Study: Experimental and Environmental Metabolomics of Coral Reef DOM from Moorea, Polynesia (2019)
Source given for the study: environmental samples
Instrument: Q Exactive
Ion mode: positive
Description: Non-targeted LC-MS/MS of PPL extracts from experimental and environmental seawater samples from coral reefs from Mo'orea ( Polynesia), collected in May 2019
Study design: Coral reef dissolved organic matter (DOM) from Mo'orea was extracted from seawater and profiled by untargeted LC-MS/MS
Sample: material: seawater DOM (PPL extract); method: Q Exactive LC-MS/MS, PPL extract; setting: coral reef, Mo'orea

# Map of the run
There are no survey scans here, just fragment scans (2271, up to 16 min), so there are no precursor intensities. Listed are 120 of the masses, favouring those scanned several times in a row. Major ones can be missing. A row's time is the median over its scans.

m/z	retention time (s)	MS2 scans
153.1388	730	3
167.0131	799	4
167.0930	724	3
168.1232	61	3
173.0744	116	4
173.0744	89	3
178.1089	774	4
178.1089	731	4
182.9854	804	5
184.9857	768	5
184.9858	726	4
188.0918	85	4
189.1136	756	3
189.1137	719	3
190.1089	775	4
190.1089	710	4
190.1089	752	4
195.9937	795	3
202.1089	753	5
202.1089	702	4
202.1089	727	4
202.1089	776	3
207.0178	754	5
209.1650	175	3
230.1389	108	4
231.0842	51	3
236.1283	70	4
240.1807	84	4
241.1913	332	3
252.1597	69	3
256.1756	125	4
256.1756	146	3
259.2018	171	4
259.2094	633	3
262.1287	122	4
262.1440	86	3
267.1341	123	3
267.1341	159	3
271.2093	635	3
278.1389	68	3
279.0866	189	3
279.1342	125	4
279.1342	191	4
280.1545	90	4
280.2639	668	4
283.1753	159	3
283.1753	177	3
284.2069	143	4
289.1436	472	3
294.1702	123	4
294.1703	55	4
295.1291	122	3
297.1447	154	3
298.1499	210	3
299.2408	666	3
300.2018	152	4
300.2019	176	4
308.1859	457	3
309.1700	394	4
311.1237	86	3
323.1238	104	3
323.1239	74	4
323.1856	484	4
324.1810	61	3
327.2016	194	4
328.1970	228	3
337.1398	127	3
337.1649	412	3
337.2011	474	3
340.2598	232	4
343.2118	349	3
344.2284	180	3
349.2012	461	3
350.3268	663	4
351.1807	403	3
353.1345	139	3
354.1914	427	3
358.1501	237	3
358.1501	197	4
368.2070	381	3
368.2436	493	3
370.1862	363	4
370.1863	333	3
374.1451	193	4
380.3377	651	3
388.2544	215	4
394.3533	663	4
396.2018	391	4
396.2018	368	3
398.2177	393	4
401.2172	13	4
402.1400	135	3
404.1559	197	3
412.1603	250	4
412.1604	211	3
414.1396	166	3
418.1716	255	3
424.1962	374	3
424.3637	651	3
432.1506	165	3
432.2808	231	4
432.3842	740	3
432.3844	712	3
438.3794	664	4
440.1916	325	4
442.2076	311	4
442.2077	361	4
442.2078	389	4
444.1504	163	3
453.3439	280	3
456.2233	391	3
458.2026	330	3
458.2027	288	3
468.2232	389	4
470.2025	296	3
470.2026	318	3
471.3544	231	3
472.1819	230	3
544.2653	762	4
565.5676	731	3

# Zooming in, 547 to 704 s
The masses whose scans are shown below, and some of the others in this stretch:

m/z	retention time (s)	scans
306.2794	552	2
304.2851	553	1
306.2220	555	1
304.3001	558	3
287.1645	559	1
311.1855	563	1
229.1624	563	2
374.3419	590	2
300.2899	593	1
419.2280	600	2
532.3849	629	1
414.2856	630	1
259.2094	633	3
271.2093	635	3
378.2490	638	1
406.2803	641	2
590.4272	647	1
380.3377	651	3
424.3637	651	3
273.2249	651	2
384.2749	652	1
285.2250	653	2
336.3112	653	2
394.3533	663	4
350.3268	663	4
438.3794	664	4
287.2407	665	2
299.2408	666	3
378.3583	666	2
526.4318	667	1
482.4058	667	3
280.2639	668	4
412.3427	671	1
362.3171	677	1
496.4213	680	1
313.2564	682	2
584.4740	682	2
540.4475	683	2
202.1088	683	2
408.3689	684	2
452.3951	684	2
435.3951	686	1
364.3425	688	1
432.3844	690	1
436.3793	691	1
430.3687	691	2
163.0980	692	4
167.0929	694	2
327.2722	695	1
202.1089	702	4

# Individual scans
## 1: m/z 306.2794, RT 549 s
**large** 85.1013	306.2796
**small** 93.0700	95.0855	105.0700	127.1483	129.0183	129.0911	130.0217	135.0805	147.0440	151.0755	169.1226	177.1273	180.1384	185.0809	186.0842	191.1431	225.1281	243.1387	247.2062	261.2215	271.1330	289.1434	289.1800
Ion C20H36NO+, likely [M+H]+ of C20H35NO; structure open. Estimated probability 0.72.
Peak assignments:
- 85.1013 C6H13+
- 93.0700 C7H9+
- 95.0855 C7H11+
- 105.0700 C8H9+
- 127.1483 C9H19+
- 135.0805 C9H11O+
- 177.1273 C12H17O+
- 180.1384 C11H18NO+
- 191.1431 C13H19O+
- 247.2062 C17H27O+
- 261.2215 C18H29O+
- 306.2796 C20H36NO+ (precursor)

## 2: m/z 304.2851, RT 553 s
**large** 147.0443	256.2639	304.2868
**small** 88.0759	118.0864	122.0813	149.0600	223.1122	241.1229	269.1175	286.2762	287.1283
Low-mass fragments fit 122.0813 C4H12NO3+, 118.0864 C5H12NO2+, 88.0759 C4H10NO+.

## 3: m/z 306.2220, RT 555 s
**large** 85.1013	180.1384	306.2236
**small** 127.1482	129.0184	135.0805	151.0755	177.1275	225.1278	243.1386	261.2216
Low-mass fragments fit 127.1482 C9H19+, 85.1013 C6H13+.

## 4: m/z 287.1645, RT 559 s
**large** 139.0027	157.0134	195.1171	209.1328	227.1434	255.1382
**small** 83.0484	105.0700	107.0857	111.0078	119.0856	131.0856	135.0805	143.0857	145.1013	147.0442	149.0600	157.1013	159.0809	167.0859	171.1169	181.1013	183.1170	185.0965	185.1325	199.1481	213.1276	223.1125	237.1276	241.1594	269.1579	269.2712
The ion is C18H23O3+.

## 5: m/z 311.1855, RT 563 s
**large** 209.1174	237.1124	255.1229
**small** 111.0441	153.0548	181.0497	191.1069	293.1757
Ion C17H27O5+, likely [M+H]+ of C17H26O5; structure open. Estimated probability 0.83.
Peak assignments:
- 111.0441 C6H7O2+
- 153.0548 C8H9O3+
- 181.0497 C9H9O4+
- 191.1069 C12H15O2+
- 209.1174 C12H17O3+
- 237.1124 C13H17O4+
- 255.1229 C13H19O5+
- 293.1757 C17H25O4+

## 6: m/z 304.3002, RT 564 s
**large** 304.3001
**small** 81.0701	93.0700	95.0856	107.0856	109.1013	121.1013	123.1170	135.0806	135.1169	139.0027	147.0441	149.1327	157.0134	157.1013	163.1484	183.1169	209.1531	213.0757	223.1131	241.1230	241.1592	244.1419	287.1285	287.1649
Tentative composition C21H38N+. The call may need more than this one scan.

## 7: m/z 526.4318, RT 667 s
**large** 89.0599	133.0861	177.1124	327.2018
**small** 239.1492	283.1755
Ion C27H60NO8+, likely [M+NH4]+ of C27H56O8; structure open. Estimated probability 0.99.
Candidates for C27H56O8 [M+NH4]+, with the chance of each:
- 0.19 CCCCCCCCCCCCCOCCOCCOCCOCCOCCOCCOCCO
- 0.10 CCCCCCCCCCCC(C)OCCOCCOCCOCCOCCOCCOCCO (in silico)
- 0.71 something else
Peak assignments:
- 239.1492 C10H23O6+
- 283.1755 C12H27O7+
- 327.2018 C14H31O8+

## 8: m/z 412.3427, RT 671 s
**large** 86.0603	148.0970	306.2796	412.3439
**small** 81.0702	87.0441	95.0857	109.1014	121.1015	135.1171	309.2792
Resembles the [M+H]+ spectrum of FA 18:1 amide of gamma-aminobutyric acid (m/z 368.3159); the precursor differs by +C2H4O. 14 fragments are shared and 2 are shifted. That gives C24H45NO4 ([M+H]+). Treat the relationship as a lead only.
Peak assignments:
- 81.0702 C6H9+
- 86.0603 C4H8NO+
- 87.0441 C4H7O2+
- 95.0857 C7H11+
- 109.1014 C8H13+
- 121.1015 C9H13+
- 135.1171 C10H15+
- 148.0970 C6H14NO3+
- 309.2792 C20H37O2+
- 412.3439 C24H46NO4+ (precursor)

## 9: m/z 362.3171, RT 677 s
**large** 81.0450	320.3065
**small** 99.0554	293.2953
Level 4: C22H39N3O | [M+H]+.
Peak assignments:
- 81.0450 C4H5N2+
- 99.0554 C4H7N2O+
- 293.2953 C19H37N2+
- 320.3065 C20H38N3+

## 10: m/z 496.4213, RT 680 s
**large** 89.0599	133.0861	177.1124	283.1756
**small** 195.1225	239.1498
Ion C26H58NO7+, likely [M+NH4]+ of C26H54O7; structure open. Estimated probability 0.92.
Peak assignments:
- 195.1225 C8H19O5+
- 239.1498 C10H23O6+
- 283.1756 C12H27O7+

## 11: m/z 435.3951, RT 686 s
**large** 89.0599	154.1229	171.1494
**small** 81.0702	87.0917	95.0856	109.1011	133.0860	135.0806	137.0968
The ion is C27H51N2O2+. Estimated probability 1.00.
Peak assignments:
- 81.0702 C6H9+
- 87.0917 C4H11N2+
- 95.0856 C7H11+
- 109.1011 C8H13+
- 135.0806 C9H11O+
- 137.0968 C9H13O+
- 154.1229 C9H16NO+
- 171.1494 C9H19N2O+

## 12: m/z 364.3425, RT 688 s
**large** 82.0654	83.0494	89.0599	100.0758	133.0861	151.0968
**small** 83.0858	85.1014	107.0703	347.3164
The ion is C20H46NO4+. Estimated probability 0.98.
Peak assignments:
- 83.0494 C5H7O+
- 83.0858 C6H11+
- 85.1014 C6H13+
- 107.0703 C4H11O3+
- 151.0968 C6H15O4+
- 347.3164 C20H43O4+

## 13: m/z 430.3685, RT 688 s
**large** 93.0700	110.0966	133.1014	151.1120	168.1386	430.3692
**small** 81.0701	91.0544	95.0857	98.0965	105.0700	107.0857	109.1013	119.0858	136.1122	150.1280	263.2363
The ion is C28H48NO2+. Estimated probability 1.00.
Peak assignments:
- 81.0701 C6H9+
- 91.0544 C7H7+
- 93.0700 C7H9+
- 95.0857 C7H11+
- 98.0965 C6H12N+
- 105.0700 C8H9+
- 107.0857 C8H11+
- 109.1013 C8H13+
- 110.0966 C7H12N+
- 119.0858 C9H11+
- 133.1014 C10H13+
- 136.1122 C9H14N+
- 150.1280 C10H16N+
- 151.1120 C10H15O+
- 168.1386 C10H18NO+
- 263.2363 C18H31O+
- 430.3692 C28H48NO2+ (precursor)

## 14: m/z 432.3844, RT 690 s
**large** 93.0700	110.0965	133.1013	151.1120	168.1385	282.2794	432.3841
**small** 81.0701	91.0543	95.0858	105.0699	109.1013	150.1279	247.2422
Ion C28H50NO2+, likely [M+H]+ of C28H49NO2; structure open. Estimated probability 0.77.
Peak assignments:
- 81.0701 C6H9+
- 91.0543 C7H7+
- 93.0700 C7H9+
- 95.0858 C7H11+
- 105.0699 C8H9+
- 109.1013 C8H13+
- 110.0965 C7H12N+
- 133.1013 C10H13+
- 150.1279 C10H16N+
- 151.1120 C10H15O+
- 168.1385 C10H18NO+
- 247.2422 C18H31+
- 282.2794 C18H36NO+
- 432.3841 C28H50NO2+ (precursor)

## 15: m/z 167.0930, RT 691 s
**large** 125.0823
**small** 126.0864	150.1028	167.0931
Ion C7H11N4O+, likely [M+H]+ of C7H10N4O; structure open. Estimated probability 0.95. Class: Organonitrogen compounds.
Candidates for C7H10N4O [M+H]+, with the chance of each:
- 0.06 CC(=O)Nc1nc(C)nc(C)n1 (in silico)
- 0.05 CC(=O)Nc1nnc(C)c(C)n1 (in silico)
- 0.04 N-[6-(methylamino)pyrimidin-4-yl]acetamide, CNc1cc(NC(C)=O)ncn1
- 0.85 something else
Peak assignments:
- 125.0823 C5H9N4+
- 167.0931 C7H11N4O+ (precursor)

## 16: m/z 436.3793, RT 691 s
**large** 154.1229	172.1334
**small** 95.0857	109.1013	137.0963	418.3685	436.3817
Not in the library, but it fragments like FA 18:1 amide of gamma-aminobutyric acid offset by +68.0626 = +C5H8. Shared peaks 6, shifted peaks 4. Ion C27H50NO3+, neutral C27H49NO3. The scaffold is a hypothesis.
Peak assignments:
- 95.0857 C7H11+
- 109.1013 C8H13+
- 137.0963 C9H13O+
- 154.1229 C9H16NO+
- 172.1334 C9H18NO2+
- 436.3817 C27H50NO3+ (precursor)

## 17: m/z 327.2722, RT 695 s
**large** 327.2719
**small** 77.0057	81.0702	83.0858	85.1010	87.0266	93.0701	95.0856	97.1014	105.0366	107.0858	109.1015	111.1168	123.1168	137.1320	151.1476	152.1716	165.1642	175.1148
Tentative composition C20H39OS+. Estimated probability 0.59.
Peak assignments:
- 77.0057 C2H5OS+
- 81.0702 C6H9+
- 83.0858 C6H11+
- 85.1010 C6H13+
- 87.0266 C4H7S+
- 93.0701 C7H9+
- 95.0856 C7H11+
- 97.1014 C7H13+
- 105.0366 C4H9OS+
- 107.0858 C8H11+
- 109.1015 C8H13+
- 111.1168 C8H15+
- 123.1168 C9H15+
- 137.1320 C10H17+
- 151.1476 C11H19+
- 165.1642 C12H21+
- 175.1148 C9H19OS+
- 327.2719 C20H39OS+ (precursor)

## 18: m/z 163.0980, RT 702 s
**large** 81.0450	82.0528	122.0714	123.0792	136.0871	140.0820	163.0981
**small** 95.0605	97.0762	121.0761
The ion is C8H11N4+. Estimated probability 1.00.
Peak assignments:
- 81.0450 C4H5N2+
- 95.0605 C5H7N2+
- 97.0762 C5H9N2+
- 121.0761 C7H9N2+
- 122.0714 C6H8N3+
- 123.0792 C6H9N3+•
- 136.0871 C7H10N3+
- 163.0981 C8H11N4+ (precursor)

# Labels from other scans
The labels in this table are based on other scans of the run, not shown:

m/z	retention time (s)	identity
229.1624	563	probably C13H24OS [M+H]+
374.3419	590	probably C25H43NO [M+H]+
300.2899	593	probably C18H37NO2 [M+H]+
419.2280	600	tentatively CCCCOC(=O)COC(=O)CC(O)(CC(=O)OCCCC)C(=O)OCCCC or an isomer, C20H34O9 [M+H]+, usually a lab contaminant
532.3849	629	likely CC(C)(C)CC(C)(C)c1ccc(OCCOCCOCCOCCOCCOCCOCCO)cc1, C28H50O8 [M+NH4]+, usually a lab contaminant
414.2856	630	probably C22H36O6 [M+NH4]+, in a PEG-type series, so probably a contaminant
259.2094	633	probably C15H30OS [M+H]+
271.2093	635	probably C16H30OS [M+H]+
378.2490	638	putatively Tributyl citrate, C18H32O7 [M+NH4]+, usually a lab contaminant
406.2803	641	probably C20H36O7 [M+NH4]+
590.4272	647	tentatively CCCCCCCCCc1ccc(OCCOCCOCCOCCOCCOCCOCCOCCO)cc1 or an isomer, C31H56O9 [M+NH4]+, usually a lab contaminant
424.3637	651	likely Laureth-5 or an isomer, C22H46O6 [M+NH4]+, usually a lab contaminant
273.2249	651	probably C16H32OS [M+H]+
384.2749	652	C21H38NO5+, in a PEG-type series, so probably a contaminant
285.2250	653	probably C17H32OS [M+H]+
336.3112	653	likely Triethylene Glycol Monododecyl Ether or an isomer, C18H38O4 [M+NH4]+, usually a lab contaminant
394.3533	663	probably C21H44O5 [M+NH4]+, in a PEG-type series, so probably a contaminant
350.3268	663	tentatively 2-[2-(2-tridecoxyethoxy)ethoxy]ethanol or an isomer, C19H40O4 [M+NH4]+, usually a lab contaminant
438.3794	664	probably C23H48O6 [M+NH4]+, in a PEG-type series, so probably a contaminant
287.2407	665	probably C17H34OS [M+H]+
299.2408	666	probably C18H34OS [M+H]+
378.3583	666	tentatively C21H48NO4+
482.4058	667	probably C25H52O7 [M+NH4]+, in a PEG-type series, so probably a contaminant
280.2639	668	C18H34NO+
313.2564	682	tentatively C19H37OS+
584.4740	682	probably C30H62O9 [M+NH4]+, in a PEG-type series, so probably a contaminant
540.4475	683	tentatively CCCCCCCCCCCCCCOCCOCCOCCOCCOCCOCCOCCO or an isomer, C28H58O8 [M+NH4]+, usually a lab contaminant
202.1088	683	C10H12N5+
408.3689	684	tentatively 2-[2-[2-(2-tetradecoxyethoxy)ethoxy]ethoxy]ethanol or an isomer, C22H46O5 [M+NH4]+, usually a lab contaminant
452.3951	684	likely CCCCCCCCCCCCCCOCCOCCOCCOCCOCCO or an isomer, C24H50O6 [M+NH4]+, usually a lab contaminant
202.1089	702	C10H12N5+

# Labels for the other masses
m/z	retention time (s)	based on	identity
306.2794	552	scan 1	probably C20H35NO [M+H]+
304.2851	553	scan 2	unassigned
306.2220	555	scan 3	unassigned
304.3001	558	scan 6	tentatively C21H38N+
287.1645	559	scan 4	probably C18H23O3+
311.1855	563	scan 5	probably C17H26O5 [M+H]+
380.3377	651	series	probably a PEG-type polymer or detergent, in a series with steps of C2H4O
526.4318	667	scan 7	probably C27H56O8 [M+NH4]+, in a PEG-type series, so probably a contaminant
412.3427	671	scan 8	probably C24H45NO4 [M+H]+
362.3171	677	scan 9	probably C22H39N3O [M+H]+
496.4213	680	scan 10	probably C26H54O7 [M+NH4]+, in a PEG-type series, so probably a contaminant
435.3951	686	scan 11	C27H51N2O2+
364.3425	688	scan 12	C20H46NO4+, in a PEG-type series, so probably a contaminant
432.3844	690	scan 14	probably C28H49NO2 [M+H]+
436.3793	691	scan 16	C27H50NO3+
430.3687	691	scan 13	C28H48NO2+
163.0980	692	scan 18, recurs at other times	C8H11N4+ (perhaps background, or a peak's tail)
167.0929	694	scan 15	probably C7H10N4O [M+H]+
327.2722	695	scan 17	tentatively C20H39OS+